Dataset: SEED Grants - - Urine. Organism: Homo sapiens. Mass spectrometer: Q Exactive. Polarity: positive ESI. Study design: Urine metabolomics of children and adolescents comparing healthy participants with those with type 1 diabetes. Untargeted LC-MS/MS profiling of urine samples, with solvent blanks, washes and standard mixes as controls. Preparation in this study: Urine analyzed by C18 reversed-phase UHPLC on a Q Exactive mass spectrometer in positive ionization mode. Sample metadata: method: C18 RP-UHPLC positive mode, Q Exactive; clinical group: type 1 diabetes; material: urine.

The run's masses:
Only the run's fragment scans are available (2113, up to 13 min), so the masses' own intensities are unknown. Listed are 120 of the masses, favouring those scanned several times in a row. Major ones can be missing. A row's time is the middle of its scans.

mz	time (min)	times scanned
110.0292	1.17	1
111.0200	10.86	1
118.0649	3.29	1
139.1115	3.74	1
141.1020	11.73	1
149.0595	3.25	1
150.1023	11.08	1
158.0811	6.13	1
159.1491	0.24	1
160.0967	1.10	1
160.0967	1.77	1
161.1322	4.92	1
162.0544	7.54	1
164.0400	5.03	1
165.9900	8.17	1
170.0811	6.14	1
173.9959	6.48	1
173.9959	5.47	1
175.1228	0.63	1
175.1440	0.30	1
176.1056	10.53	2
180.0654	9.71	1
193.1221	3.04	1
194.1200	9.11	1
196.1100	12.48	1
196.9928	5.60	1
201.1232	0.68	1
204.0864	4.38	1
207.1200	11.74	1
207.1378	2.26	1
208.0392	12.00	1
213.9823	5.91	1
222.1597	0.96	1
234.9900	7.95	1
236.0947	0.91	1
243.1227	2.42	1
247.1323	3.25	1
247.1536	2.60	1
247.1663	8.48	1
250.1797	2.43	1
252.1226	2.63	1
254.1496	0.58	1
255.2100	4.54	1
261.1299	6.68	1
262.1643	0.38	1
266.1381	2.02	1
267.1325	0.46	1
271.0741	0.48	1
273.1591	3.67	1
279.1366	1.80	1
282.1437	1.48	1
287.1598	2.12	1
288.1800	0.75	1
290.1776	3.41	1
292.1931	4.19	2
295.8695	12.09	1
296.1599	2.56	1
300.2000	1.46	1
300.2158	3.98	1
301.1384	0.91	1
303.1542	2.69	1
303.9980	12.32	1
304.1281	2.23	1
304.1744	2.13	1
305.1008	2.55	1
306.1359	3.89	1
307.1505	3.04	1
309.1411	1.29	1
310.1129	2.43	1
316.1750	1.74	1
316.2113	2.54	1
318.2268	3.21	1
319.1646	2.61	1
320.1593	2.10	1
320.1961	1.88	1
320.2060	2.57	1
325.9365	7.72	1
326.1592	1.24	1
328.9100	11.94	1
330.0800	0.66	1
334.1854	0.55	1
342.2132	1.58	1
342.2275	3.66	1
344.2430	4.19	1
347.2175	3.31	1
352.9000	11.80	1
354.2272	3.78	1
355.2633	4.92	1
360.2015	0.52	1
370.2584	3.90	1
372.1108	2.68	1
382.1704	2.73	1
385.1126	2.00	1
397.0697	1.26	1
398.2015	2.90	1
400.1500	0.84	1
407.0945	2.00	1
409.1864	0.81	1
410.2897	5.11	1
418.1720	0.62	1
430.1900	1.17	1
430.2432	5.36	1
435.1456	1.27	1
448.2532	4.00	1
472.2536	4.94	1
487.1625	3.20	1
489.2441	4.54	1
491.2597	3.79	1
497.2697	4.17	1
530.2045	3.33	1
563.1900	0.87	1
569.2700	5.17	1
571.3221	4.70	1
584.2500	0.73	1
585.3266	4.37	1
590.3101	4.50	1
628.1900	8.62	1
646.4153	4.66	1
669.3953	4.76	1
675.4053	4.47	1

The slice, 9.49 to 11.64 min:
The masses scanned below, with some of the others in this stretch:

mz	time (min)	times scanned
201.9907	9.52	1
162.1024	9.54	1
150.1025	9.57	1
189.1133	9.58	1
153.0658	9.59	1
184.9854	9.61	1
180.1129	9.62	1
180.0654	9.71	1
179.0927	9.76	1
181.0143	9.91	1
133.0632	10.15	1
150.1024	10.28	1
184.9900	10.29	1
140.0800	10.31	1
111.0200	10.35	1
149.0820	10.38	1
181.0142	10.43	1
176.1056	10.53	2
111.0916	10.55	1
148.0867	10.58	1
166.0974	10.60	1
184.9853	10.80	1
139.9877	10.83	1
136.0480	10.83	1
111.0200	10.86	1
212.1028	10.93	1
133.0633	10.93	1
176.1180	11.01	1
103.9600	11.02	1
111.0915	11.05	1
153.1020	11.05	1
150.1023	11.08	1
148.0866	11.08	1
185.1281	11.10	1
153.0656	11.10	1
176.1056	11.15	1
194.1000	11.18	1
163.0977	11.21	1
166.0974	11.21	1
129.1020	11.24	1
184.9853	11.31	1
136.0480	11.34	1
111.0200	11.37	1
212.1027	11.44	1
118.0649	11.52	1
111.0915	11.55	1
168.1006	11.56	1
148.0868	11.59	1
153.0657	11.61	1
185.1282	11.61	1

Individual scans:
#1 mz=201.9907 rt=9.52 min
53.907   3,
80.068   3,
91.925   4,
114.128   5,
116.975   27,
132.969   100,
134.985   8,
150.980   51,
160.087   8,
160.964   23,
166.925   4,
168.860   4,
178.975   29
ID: Reads as inorganic or metal-containing ion. Confidence 0.80.

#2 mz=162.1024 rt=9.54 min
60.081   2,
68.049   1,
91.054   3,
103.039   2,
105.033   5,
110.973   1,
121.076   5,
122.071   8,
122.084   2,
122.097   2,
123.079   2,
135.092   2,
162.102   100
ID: Best ion formula, uncertain: C9H12N3+. Confidence 0.90.
Peaks: 162.102: precursor; 135.092: C8H11N2+ (loss of HCN); 123.079: C6H9N3+•; 122.097: C8H12N+ (loss of CN2); 122.084: C7H10N2+•; 122.071: C6H8N3+ (loss of C3H4); 121.076: C7H9N2+ (loss of C2H3N); 91.054: C7H7+ (loss of C2H5N3); 68.049: C4H6N+ (loss of C5H6N2)

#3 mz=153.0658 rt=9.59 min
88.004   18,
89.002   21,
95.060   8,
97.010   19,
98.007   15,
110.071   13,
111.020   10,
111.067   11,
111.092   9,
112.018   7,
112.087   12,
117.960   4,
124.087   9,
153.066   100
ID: Likely formula C7H8N2O2 ([M+H]+, ion C7H9N2O2+).

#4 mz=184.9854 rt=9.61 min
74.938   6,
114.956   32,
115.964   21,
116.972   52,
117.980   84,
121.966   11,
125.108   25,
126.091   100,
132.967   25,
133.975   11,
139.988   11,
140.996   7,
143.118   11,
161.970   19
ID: Reads as inorganic or metal-containing ion. Confidence 0.80.

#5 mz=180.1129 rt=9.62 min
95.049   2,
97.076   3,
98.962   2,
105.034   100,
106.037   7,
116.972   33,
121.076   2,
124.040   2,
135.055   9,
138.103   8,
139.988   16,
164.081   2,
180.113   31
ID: Likely formula C9H13N3O ([M+H]+, ion C9H14N3O+). Confidence 0.84.
Peaks: 180.113: precursor; 138.103: C7H12N3+ (loss of C2H2O); 135.055: C7H7N2O+ (loss of C2H7N); 105.034: C7H5O+ (loss of C2H9N3)

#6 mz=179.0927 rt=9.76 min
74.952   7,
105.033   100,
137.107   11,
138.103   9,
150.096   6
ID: Best ion formula, uncertain: C8H11N4O+. This scan alone may not settle the call. Confidence 0.81.

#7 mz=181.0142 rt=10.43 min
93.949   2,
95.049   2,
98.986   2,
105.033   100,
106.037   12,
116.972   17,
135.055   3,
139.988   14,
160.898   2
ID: Reads as inorganic or metal-containing ion. This scan alone may not settle the call. Confidence 0.78.

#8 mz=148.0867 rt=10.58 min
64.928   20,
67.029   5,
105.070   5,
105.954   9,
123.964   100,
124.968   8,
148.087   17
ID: Composition C8H10N3+; not identified further. This ion alone may not settle the call. Much of the strong signal is not assigned to this ion.

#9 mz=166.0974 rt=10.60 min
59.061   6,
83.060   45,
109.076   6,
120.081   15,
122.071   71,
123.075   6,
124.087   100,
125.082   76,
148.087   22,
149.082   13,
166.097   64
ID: Likely formula C8H11N3O ([M+H]+, ion C8H12N3O+). Confidence 0.87.
Peaks: 166.097: precursor; 148.087: C8H10N3+ (loss of H2O); 124.087: C6H10N3+ (loss of C2H2O); 122.071: C6H8N3+ (loss of C2H4O); 109.076: C6H9N2+ (loss of C2H3NO); 83.060: C4H7N2+ (loss of C4H5NO); 59.061: C2H7N2+
Ranked candidates for C8H11N3O [M+H]+: N-[(2-methylpyrimidin-4-yl)methyl]acetamide, CC(=O)NCc1ccnc(C)n1, p=0.05; CC(=O)Cc1cnc(C)nc1N (in silico), p=0.05; Cc1ncc(CCC=O)c(N)n1 (in silico), p=0.03; none of these, p=0.87

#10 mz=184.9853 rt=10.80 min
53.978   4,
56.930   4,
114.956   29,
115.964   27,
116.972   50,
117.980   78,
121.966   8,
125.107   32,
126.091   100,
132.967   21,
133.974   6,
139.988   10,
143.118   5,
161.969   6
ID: Reads as inorganic or metal-containing ion. Confidence 0.80.

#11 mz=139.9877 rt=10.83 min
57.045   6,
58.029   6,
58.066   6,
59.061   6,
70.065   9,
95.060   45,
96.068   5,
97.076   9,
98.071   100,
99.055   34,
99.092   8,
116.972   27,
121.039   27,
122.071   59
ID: No formula scored well. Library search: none.

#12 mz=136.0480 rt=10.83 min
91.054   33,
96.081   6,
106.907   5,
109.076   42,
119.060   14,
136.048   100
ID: No formula scored well. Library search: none.

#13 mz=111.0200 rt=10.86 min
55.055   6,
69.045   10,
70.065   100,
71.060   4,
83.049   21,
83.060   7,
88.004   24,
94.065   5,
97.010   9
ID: No formula scored well. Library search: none.

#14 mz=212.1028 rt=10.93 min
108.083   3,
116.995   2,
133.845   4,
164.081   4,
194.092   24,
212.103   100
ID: Best ion formula, uncertain: C9H14N3O3+. Confidence 0.85.
Peaks: 212.103: precursor; 194.092: C9H12N3O2+ (loss of H2O); 164.081: C8H10N3O+ (loss of CH4O2)
Ranked candidates for C9H13N3O3 [M+H]+: Nc1ncc(C2CCC(CO)O2)c(=O)[nH]1, p=0.05; Nc1[nH]c(=O)ncc1C1CCC(CO)O1, p=0.04; Nc1ccn(C2C(CO)C2CO)c(=O)n1, p=0.03; none of these, p=0.88

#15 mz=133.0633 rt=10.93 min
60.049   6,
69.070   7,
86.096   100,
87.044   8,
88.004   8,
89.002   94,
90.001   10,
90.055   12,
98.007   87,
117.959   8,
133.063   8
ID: Small ions: 86.096 C5H12N+, 69.070 C5H9+. Possible markers: 86.096 (leucine or isoleucine immonium). No formula scored well. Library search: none.

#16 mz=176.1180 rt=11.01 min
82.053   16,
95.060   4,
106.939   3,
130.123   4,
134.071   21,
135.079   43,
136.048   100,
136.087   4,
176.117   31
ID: Best ion formula, uncertain: C10H14N3+.

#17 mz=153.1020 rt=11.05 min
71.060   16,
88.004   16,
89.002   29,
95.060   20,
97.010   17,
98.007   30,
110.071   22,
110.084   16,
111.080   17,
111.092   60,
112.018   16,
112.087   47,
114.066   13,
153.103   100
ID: Best ion formula, uncertain: C8H13N2O+. This scan alone may not settle the call.

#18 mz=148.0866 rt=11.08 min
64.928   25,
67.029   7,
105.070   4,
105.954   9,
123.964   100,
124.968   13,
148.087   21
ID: Best ion formula, uncertain: C8H10N3+. Much of the strong signal is not assigned to this ion.

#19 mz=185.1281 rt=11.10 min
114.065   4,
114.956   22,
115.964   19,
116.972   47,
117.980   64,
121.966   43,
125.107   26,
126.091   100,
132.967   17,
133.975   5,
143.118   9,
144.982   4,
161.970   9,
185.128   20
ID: Tentatively N-[3-(2-oxopyrrolidin-1-yl)propyl]acetamide, CC(=O)NCCCN1CCCC1=O (C9H16N2O2, [M+H]+). Much of the strong signal is not assigned to this ion.

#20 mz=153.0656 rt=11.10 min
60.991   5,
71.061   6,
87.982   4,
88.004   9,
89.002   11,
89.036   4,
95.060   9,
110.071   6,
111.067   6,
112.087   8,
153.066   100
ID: Composition C7H9N2O2+; not identified further. This scan alone may not settle the call.

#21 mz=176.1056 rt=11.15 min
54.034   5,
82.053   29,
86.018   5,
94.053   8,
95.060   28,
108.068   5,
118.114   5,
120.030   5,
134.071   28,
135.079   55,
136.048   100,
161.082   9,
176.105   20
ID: Small ions: 134.071 C7H8N3+. No formula scored well. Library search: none.

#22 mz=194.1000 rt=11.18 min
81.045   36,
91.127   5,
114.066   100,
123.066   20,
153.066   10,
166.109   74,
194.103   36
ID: Small ions: 114.066 C4H8N3O+, 81.045 C4H5N2+. No formula scored well. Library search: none.

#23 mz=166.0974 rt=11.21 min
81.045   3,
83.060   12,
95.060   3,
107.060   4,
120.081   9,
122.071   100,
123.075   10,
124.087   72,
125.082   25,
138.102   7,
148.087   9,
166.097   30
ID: Likely formula C8H11N3O ([M+H]+, ion C8H12N3O+). Confidence 0.89.
Peaks: 166.097: precursor; 148.087: C8H10N3+ (loss of H2O); 138.102: C7H12N3+ (loss of CO); 124.087: C6H10N3+ (loss of C2H2O); 122.071: C6H8N3+ (loss of C2H4O); 83.060: C4H7N2+ (loss of C4H5NO)
Ranked candidates for C8H11N3O [M+H]+: N-[(2-methylpyrimidin-4-yl)methyl]acetamide, CC(=O)NCc1ccnc(C)n1, p=0.05; CC(=O)Cc1cnc(C)nc1N (in silico), p=0.05; Cc1ncc(CCC=O)c(N)n1 (in silico), p=0.03; none of these, p=0.87

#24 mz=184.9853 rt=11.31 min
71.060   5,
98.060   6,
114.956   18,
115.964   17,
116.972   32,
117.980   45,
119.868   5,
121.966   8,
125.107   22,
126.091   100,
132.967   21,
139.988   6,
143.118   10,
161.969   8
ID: Reads as inorganic or metal-containing ion. Confidence 0.80.

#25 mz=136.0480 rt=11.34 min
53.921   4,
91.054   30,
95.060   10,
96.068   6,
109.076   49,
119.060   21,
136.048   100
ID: No formula scored well. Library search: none.

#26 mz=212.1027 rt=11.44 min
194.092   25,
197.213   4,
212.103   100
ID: Likely formula C9H13N3O3 ([M+H]+, ion C9H14N3O3+). Confidence 0.87.
Peaks: 212.103: precursor; 194.092: C9H12N3O2+ (loss of H2O)

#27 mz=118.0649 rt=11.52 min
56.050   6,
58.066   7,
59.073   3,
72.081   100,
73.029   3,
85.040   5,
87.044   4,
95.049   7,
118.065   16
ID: Composition C8H8N+; not identified further. This scan alone may not settle the call. Much of the strong signal is not assigned to this ion.

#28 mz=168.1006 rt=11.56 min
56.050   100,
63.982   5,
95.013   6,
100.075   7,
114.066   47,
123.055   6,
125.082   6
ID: Small ions: 125.082 C5H9N4+, 114.066 C4H8N3O+, 100.075 C5H10NO+, 95.013 C5H3O2+, 56.050 C3H6N+. No formula scored well. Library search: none.

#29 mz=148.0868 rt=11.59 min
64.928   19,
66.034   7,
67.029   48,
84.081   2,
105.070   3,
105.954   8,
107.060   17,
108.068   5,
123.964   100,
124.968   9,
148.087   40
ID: Best ion formula, uncertain: C8H10N3+. Much of the strong signal is not assigned to this ion.

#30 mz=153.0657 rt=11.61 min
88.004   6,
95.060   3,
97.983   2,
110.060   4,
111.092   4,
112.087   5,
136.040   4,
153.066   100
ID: Best ion formula, uncertain: C7H9N2O2+.

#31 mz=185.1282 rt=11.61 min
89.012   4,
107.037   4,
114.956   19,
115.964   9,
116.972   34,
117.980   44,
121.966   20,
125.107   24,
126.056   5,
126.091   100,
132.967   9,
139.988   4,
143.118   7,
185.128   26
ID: Tentatively N-[3-(2-oxopyrrolidin-1-yl)propyl]acetamide, CC(=O)NCCCN1CCCC1=O (C9H16N2O2, [M+H]+). Confidence 0.68. Class: Pyrrolidines.
Peaks: 185.128: precursor; 143.118: C7H15N2O+ (loss of C2H2O); 126.091: C7H12NO+ (loss of C2H5NO); 126.056: C6H8NO2+ (loss of C3H9N); 125.107: C7H13N2+ (loss of C2H4O2)
Ranked candidates for C9H16N2O2 [M+H]+: N-[3-(2-oxopyrrolidin-1-yl)propyl]acetamide, CC(=O)NCCCN1CCCC1=O, p=0.68; none of these, p=0.32

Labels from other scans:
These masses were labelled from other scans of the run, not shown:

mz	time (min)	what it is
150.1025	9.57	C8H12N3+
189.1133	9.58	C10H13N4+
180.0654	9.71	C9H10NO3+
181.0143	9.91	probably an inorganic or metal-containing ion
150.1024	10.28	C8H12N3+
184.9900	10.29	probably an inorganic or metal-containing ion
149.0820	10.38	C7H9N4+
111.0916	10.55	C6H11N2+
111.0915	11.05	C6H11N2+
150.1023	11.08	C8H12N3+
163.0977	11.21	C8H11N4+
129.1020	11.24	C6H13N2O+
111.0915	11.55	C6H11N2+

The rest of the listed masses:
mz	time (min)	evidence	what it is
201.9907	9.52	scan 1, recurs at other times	probably an inorganic or metal-containing ion (perhaps background, or a peak's tail)
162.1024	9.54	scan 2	tentatively C9H12N3+
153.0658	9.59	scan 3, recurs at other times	probably C7H8N2O2 [M+H]+ (perhaps background, or a peak's tail)
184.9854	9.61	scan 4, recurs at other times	probably an inorganic or metal-containing ion (perhaps background, or a peak's tail)
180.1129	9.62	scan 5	probably C9H13N3O [M+H]+
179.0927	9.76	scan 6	tentatively C8H11N4O+
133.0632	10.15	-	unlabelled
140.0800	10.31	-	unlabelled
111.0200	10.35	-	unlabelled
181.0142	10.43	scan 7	probably an inorganic or metal-containing ion
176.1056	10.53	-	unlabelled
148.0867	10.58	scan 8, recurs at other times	probably C8H10N3+ (the spectrum may be mixed) (perhaps background, or a peak's tail)
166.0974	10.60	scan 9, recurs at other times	probably C8H11N3O [M+H]+ (perhaps background, or a peak's tail)
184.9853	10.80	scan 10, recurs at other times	probably an inorganic or metal-containing ion (perhaps background, or a peak's tail)
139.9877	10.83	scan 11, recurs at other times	unlabelled (perhaps background, or a peak's tail)
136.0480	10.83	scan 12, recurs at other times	unlabelled (perhaps background, or a peak's tail)
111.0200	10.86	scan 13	unlabelled
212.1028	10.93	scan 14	tentatively C9H14N3O3+
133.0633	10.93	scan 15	unlabelled
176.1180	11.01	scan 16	tentatively C10H14N3+
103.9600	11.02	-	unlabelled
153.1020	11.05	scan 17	tentatively C8H13N2O+
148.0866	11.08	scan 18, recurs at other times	tentatively C8H10N3+ (the spectrum may be mixed) (perhaps background, or a peak's tail)
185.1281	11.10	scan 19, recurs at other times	tentatively N-[3-(2-oxopyrrolidin-1-yl)propyl]acetamide, C9H16N2O2 [M+H]+ (the spectrum may be mixed) (perhaps background, or a peak's tail)
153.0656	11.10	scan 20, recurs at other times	probably C7H9N2O2+ (perhaps background, or a peak's tail)
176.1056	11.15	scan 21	unlabelled
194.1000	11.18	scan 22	unlabelled
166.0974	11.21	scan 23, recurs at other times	probably C8H11N3O [M+H]+ (perhaps background, or a peak's tail)
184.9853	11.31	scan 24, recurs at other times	probably an inorganic or metal-containing ion (perhaps background, or a peak's tail)
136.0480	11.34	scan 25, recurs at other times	unlabelled (perhaps background, or a peak's tail)
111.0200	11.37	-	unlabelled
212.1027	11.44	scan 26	probably C9H13N3O3 [M+H]+
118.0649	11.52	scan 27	probably C8H8N+ (the spectrum may be mixed)
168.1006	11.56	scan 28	unlabelled
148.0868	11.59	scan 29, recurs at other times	tentatively C8H10N3+ (the spectrum may be mixed) (perhaps background, or a peak's tail)
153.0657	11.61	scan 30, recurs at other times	tentatively C7H9N2O2+ (perhaps background, or a peak's tail)
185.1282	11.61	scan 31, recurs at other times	tentatively N-[3-(2-oxopyrrolidin-1-yl)propyl]acetamide, C9H16N2O2 [M+H]+ (perhaps background, or a peak's tail)